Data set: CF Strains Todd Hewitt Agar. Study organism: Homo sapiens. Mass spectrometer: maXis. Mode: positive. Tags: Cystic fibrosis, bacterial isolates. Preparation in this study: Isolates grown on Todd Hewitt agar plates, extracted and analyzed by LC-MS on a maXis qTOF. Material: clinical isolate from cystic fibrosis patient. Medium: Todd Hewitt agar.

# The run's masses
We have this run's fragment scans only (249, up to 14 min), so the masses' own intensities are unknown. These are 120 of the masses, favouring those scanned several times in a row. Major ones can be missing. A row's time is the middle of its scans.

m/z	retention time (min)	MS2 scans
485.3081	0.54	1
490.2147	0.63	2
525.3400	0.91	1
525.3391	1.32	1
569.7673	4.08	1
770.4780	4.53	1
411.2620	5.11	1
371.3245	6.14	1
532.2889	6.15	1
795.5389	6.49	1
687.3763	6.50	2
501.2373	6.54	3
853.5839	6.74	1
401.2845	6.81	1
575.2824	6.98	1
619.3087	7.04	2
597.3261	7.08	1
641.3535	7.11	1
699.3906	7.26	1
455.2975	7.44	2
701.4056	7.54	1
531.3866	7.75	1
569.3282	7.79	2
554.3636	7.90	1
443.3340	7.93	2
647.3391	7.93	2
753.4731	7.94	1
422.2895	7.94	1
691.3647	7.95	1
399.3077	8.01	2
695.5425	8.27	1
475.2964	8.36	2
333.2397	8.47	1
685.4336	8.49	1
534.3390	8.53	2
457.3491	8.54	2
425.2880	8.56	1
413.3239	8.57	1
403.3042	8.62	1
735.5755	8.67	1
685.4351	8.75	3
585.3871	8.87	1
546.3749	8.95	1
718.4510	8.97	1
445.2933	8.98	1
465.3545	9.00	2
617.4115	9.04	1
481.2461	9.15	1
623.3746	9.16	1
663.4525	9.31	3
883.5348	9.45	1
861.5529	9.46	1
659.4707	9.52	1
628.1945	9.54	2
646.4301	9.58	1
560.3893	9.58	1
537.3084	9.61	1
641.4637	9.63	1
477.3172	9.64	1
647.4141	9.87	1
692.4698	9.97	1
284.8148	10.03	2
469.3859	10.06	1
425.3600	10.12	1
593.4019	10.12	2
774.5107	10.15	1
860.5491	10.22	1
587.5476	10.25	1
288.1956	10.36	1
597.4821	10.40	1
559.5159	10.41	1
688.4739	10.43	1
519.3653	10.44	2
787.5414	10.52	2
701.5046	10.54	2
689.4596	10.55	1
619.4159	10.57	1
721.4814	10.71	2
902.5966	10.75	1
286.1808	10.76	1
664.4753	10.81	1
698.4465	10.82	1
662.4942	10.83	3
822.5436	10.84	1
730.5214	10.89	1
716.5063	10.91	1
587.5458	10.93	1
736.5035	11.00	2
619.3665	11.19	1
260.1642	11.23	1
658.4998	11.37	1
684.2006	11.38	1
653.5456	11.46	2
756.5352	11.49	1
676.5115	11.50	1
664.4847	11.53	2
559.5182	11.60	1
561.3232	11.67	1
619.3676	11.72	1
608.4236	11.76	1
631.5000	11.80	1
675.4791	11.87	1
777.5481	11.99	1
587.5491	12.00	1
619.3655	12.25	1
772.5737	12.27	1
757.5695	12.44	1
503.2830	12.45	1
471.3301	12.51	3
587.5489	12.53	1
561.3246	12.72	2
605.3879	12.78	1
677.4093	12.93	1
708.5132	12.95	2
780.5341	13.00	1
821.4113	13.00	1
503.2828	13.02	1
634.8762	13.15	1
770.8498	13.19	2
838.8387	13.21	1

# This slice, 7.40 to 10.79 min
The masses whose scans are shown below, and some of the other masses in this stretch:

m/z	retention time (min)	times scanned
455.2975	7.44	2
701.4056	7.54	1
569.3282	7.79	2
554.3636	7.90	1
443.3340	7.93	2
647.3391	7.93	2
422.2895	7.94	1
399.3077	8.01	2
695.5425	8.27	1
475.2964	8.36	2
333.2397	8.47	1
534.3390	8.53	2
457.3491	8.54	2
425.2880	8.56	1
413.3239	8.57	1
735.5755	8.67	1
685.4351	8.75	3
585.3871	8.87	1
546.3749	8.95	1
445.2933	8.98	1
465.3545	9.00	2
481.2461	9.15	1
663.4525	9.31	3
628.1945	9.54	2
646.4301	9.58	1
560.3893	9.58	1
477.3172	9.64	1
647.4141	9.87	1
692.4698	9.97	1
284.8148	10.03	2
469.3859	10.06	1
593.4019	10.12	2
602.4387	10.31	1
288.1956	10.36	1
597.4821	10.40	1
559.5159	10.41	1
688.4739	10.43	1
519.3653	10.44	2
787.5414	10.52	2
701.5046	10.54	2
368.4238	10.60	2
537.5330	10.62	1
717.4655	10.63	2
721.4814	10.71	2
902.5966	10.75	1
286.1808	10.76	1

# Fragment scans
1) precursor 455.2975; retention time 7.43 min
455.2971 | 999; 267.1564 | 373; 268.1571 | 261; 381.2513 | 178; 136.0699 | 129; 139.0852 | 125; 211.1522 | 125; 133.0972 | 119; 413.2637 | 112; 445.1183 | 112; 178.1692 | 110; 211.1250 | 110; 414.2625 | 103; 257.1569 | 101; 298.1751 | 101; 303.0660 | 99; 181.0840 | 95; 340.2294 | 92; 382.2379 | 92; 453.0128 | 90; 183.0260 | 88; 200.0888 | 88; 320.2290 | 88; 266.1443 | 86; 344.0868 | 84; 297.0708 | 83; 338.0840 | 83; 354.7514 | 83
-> Ion formula probably C23H44NaO7+. This scan alone may not settle the call.

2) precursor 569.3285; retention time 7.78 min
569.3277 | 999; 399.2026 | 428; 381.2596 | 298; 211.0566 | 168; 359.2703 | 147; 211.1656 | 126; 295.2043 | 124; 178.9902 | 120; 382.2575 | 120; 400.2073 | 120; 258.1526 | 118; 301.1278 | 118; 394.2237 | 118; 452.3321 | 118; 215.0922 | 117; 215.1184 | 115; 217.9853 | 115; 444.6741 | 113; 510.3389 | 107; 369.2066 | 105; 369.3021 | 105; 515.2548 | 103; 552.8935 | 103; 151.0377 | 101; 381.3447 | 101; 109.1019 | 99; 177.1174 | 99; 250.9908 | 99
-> Ion formula probably C28H50NaO10+. This scan alone may not settle the call.
Peaks:
  109.1019 C8H13+
  151.0377 C8H7O3+
  211.0566 C8H12NaO5+
  211.1656 C11H24NaO2+
  215.0922 C10H15O5+
  301.1278 C14H21O7+
  399.2026 C20H31O8+
  569.3277 C28H50NaO10+ precursor

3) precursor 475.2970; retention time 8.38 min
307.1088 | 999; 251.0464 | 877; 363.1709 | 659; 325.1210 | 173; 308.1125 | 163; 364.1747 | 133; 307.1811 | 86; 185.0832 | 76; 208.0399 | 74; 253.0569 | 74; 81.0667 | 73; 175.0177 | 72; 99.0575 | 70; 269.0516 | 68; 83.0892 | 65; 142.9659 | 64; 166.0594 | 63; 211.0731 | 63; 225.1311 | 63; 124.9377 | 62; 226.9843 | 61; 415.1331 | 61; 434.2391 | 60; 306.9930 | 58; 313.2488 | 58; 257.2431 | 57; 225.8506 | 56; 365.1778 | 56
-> Ion formula probably C28H44O4P+. This scan alone may not settle the call.
Peaks:
  307.1088 C16H20O4P+ (loss of C12H24)
  363.1709 C20H28O4P+ (loss of C8H16)
Candidates for C28H43O4P [M+H]+, with the chance of each:
  CC(C)(C)CC(C)(C)c1ccc(OP(=O)(O)Oc2ccc(C(C)(C)CC(C)(C)C)cc2)cc1 (15%)
  bis(2,4-ditert-butylphenyl) hydrogen phosphate, CC(C)(C)c1ccc(OP(=O)(O)Oc2ccc(C(C)(C)C)cc2C(C)(C)C)c(C(C)(C)C)c1 (7%)
  bis(4-tert-butylphenyl) 2-ethylhexyl phosphate, CCCCC(CC)COP(=O)(Oc1ccc(C(C)(C)C)cc1)Oc1ccc(C(C)(C)C)cc1 (3%)
  other (75%)

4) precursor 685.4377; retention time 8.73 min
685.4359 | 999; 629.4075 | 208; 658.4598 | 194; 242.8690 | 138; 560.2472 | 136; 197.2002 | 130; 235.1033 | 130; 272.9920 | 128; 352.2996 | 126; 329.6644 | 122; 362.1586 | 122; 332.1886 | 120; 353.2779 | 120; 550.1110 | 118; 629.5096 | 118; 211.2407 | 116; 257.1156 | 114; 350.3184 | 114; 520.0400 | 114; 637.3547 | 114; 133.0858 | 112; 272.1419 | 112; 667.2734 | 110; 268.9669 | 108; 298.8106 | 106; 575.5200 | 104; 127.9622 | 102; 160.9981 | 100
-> The ion is C42H63NaO4P+. This ion alone may not settle the call.

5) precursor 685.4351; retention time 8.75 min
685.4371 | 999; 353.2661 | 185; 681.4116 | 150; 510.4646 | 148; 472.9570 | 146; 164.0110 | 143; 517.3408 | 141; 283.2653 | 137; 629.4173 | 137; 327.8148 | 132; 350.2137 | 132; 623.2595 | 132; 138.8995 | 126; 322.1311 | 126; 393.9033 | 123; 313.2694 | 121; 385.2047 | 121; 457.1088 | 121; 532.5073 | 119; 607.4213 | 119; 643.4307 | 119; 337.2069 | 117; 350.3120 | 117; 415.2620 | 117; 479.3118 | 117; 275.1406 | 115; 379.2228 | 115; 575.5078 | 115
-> The ion is C42H63NaO4P+. This ion alone may not settle the call.

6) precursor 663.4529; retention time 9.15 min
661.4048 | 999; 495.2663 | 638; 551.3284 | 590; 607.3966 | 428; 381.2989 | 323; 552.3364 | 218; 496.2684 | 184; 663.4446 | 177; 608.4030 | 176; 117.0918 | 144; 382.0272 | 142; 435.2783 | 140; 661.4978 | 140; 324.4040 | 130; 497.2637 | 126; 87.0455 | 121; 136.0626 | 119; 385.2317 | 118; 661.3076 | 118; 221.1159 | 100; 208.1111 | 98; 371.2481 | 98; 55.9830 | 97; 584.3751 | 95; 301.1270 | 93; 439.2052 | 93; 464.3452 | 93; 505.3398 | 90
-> The ion is C42H64O4P+.

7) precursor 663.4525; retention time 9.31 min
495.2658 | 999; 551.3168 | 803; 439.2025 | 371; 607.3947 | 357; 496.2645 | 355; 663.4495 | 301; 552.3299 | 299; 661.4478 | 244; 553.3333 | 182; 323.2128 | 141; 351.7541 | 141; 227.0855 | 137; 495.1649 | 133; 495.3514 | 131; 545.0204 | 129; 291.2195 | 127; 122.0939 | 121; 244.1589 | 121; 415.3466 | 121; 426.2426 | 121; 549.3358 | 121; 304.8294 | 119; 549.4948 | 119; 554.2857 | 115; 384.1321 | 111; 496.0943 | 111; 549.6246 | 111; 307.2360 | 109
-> Likely Tris(2,4-di-tert-butylphenyl)phosphate, CC(C)(C)c1ccc(OP(=O)(Oc2ccc(C(C)(C)C)cc2C(C)(C)C)Oc2ccc(C(C)(C)C)cc2C(C)(C)C)c(C(C)(C)C)c1 (C42H63O4P, [M+H]+).

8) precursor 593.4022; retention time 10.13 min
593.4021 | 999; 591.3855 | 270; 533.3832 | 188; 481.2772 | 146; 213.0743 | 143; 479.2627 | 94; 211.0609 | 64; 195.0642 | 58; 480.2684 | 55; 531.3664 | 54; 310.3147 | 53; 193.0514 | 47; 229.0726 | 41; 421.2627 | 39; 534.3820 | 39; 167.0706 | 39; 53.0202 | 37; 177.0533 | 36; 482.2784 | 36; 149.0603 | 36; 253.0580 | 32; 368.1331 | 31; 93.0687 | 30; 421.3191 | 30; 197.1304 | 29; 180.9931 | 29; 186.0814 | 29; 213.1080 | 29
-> Likely formula C32H58O8 ([M+Na]+, ion C32H58NaO8+).
Peaks:
  93.0687 C7H9+
  149.0603 C9H9O2+
  167.0706 C9H11O3+
  177.0533 C10H9O3+
  195.0642 C10H11O4+
  211.0609 C10H11O5+
  213.1080 C9H18NaO4+
  479.2627 C24H40NaO8+ (loss of C8H18)
  481.2772 C24H42NaO8+ (loss of C8H16)
  593.4021 C32H58NaO8+ precursor
Candidates for C32H58O8 [M+Na]+, with the chance of each:
  tris(2-ethylhexyl) 2-acetyloxypropane-1,2,3-tricarboxylate, CCCCC(CC)COC(=O)CC(CC(=O)OCC(CC)CCCC)(OC(C)=O)C(=O)OCC(CC)CCCC (43%)
  other (57%)

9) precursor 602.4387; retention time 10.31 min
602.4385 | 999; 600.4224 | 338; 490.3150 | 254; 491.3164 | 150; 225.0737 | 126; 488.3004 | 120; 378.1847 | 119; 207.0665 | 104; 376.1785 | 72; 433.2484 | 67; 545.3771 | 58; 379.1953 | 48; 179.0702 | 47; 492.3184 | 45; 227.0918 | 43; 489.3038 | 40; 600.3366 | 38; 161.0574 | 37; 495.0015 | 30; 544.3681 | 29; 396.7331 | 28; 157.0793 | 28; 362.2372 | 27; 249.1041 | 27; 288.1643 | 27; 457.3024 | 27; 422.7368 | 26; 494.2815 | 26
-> Ion formula probably C34H61NNaO6+. This scan alone may not settle the call.
Peaks:
  161.0574 C8H10NaO2+
  179.0702 C10H11O3+
  227.0918 C11H15O5+
  378.1847 C18H29NNaO6+
  488.3004 C26H43NNaO6+ (loss of C8H18)
  490.3150 C26H45NNaO6+ (loss of C8H16)
  545.3771 C31H54NaO6+ (loss of C3H7N)
  602.4385 C34H61NNaO6+ precursor

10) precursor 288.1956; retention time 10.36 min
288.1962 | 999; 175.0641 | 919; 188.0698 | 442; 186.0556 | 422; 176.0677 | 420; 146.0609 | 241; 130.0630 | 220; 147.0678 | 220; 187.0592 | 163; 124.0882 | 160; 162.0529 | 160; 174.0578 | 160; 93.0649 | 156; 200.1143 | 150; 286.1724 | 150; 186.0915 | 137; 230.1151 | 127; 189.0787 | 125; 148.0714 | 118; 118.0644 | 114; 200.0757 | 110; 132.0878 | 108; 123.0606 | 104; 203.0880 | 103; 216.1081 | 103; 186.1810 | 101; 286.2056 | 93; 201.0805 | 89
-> The ion is C18H26NO2+.

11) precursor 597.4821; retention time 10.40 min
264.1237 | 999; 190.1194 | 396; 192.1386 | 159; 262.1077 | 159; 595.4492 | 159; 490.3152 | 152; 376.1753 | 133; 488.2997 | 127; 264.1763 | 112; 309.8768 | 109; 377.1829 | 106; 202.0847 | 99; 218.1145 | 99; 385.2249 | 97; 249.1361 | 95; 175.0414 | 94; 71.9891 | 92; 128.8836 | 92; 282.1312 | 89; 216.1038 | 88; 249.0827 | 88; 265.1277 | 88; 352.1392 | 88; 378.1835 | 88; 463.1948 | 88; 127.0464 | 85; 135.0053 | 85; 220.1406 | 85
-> Ion formula probably C34H65N2O6+. This ion alone may not settle the call.
Peaks:
  192.1386 C12H18NO+
  202.0847 C12H12NO2+
  249.1361 C17H17N2+
  262.1077 C14H16NO4+
  264.1237 C14H18NO4+
  282.1312 C14H20NO5+

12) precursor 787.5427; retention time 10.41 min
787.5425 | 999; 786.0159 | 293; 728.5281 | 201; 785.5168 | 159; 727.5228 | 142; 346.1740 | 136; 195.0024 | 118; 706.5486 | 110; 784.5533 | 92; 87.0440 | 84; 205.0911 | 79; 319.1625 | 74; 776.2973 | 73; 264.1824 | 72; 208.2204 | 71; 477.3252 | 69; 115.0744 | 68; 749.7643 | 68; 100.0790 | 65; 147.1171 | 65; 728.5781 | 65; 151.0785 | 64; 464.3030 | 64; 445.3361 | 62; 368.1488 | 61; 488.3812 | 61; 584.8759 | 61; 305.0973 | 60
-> Neutral losses: C2H4O2 to 727.5228. By mass alone: 147.1171 C11H15+, 87.0440 C4H7O2+.

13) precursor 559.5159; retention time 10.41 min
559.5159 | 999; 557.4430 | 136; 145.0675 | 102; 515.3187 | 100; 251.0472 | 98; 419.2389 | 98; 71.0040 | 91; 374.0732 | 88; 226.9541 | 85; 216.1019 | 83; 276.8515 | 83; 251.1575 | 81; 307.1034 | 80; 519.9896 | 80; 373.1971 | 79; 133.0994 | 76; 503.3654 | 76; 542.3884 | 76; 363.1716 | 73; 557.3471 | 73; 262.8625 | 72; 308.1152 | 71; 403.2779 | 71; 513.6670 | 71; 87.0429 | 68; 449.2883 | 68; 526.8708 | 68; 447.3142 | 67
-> Ion formula probably C34H68N2NaO2+. This ion alone may not settle the call.

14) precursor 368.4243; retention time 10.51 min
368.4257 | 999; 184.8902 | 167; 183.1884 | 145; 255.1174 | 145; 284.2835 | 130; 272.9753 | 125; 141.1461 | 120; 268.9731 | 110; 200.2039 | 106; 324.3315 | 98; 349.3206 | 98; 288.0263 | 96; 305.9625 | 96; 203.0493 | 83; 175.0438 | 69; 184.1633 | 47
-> Ion formula probably C25H54N+. This scan alone may not settle the call.

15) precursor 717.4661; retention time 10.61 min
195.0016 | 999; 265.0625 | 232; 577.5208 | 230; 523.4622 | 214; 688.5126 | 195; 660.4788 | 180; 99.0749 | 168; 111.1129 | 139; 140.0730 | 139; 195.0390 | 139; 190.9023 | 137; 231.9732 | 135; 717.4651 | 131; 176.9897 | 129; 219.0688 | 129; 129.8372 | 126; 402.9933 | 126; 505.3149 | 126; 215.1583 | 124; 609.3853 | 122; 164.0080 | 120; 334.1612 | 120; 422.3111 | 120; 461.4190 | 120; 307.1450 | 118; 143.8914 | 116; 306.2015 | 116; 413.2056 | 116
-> Ion formula probably C36H71NaO10P+.
Peaks:
  195.0016 C3H9NaO6P+
  195.0390 C4H13NaO5P+
  413.2056 C19H35NaO6P+
  461.4190 C27H57O5+
  505.3149 C22H50O10P+
  717.4651 C36H71NaO10P+ precursor

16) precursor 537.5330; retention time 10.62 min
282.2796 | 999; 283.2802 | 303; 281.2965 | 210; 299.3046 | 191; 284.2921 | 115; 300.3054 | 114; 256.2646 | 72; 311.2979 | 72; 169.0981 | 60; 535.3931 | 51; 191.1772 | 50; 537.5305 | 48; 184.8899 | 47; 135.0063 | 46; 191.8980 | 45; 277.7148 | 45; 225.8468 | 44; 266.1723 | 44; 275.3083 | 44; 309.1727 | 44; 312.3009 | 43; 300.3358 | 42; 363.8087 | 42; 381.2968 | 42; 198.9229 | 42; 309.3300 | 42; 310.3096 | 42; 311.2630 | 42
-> Ion formula probably C34H69N2O2+. This scan alone may not settle the call.
Peaks:
  191.1772 C14H23+
  256.2646 C16H34NO+
  281.2965 C18H37N2+
  282.2796 C18H36NO+
  284.2921 C18H38NO+
  299.3046 C18H39N2O+
  310.3096 C20H40NO+
  537.5305 C34H69N2O2+ precursor
Candidates for C34H68N2O2 [M+H]+, with the chance of each:
  N-[2-(hexadecanoylamino)ethyl]hexadecanamide, CCCCCCCCCCCCCCCC(=O)NCCNC(=O)CCCCCCCCCCCCCCC (21%)
  2-hexyl-N-[2-(2-hexyldecanoylamino)ethyl]decanamide, CCCCCCCCC(CCCCCC)C(=O)NCCNC(=O)C(CCCCCC)CCCCCCCC (4%)
  other (75%)

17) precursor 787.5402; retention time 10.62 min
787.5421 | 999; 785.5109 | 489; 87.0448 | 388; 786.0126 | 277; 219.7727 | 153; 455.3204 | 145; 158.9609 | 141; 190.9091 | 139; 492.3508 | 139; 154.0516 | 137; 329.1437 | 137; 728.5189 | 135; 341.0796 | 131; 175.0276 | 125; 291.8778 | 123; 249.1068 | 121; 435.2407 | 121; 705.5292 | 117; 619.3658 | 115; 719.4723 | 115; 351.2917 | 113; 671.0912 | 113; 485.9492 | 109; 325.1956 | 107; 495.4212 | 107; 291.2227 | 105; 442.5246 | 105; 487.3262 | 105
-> Neutral losses: C5H8 to 719.4723. By mass alone: 87.0448 C4H7O2+.

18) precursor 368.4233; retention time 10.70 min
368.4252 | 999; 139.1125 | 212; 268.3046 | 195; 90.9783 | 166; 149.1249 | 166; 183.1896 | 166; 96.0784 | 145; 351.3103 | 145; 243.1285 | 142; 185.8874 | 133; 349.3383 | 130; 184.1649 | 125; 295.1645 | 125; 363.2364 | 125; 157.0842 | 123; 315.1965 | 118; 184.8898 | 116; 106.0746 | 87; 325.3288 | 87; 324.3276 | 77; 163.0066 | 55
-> Ion formula probably C25H54N+. This scan alone may not settle the call. Some main peaks are unassigned, so the spectrum may be mixed.

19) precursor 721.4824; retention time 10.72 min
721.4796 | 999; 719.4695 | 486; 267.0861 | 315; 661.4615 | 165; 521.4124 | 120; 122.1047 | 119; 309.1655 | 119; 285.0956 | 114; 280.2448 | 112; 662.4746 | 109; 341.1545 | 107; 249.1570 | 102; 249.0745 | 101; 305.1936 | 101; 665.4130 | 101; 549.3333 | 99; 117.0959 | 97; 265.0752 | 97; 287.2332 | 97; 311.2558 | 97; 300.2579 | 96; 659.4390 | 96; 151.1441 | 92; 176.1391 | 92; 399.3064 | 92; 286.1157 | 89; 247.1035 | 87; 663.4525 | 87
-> Ion formula probably C39H71NaO8P+. This ion alone may not settle the call.

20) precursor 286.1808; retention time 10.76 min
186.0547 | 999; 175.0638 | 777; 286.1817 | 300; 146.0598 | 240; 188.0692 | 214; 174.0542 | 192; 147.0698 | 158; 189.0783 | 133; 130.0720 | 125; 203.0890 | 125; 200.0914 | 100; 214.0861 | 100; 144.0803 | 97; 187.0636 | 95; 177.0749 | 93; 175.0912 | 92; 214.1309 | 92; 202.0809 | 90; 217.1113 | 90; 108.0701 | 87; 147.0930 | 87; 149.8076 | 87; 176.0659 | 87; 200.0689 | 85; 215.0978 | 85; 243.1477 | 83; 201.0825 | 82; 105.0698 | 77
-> Likely formula C18H23NO2 ([M+H]+, ion C18H24NO2+). This scan alone may not settle the call.
Peaks:
  105.0698 C8H9+ (loss of C10H15NO2)
  144.0803 C10H10N+ (loss of C8H14O2)
  146.0598 C9H8NO+ (loss of C9H16O)
  174.0542 C10H8NO2+ (loss of C8H16)
  186.0547 C11H8NO2+ (loss of C7H16)
  188.0692 C11H10NO2+ (loss of C7H14)
  200.0689 C12H10NO2+ (loss of C6H14)
  214.0861 C13H12NO2+ (loss of C5H12)
  286.1817 C18H24NO2+ precursor
Candidates for C18H23NO2 [M+H]+, with the chance of each:
  1-hydroxy-2-(non-1-en-1-yl)quinolin-4-one, CCCCCCCC=Cc1cc(=O)c2ccccc2n1O (17%)
  other (83%)

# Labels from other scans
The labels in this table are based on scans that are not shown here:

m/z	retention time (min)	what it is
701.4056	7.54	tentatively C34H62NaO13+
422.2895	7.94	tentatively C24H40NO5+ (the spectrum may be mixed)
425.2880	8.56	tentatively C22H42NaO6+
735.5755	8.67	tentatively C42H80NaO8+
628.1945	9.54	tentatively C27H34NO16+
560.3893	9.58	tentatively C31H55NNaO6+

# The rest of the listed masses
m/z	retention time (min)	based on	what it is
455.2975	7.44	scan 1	tentatively C23H44NaO7+
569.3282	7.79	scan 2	tentatively C28H50NaO10+
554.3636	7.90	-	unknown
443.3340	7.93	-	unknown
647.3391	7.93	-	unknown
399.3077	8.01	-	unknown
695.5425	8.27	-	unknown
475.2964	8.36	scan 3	tentatively C28H44O4P+
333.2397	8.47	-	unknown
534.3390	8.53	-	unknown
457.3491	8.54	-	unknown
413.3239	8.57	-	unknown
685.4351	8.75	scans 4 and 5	probably C42H63NaO4P+
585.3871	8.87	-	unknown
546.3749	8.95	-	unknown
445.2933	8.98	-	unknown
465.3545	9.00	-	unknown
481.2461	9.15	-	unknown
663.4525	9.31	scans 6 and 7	likely Tris(2,4-di-tert-butylphenyl)phosphate, C42H63O4P [M+H]+, usually a lab contaminant
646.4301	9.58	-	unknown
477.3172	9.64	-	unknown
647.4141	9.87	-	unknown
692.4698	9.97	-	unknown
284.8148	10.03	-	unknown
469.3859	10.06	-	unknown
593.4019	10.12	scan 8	probably C32H58O8 [M+Na]+
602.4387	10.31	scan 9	tentatively C34H61NNaO6+
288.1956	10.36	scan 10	probably C18H26NO2+
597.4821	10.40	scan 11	tentatively C34H65N2O6+
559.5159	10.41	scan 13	tentatively C34H68N2NaO2+
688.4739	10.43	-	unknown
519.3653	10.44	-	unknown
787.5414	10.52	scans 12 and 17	unknown
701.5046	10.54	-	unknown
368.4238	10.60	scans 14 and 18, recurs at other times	tentatively C25H54N+ (perhaps background, or a peak's tail)
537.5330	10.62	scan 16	tentatively C34H69N2O2+
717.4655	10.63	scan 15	tentatively C36H71NaO10P+
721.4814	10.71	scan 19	tentatively C39H71NaO8P+
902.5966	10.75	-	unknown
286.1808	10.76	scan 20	probably C18H23NO2 [M+H]+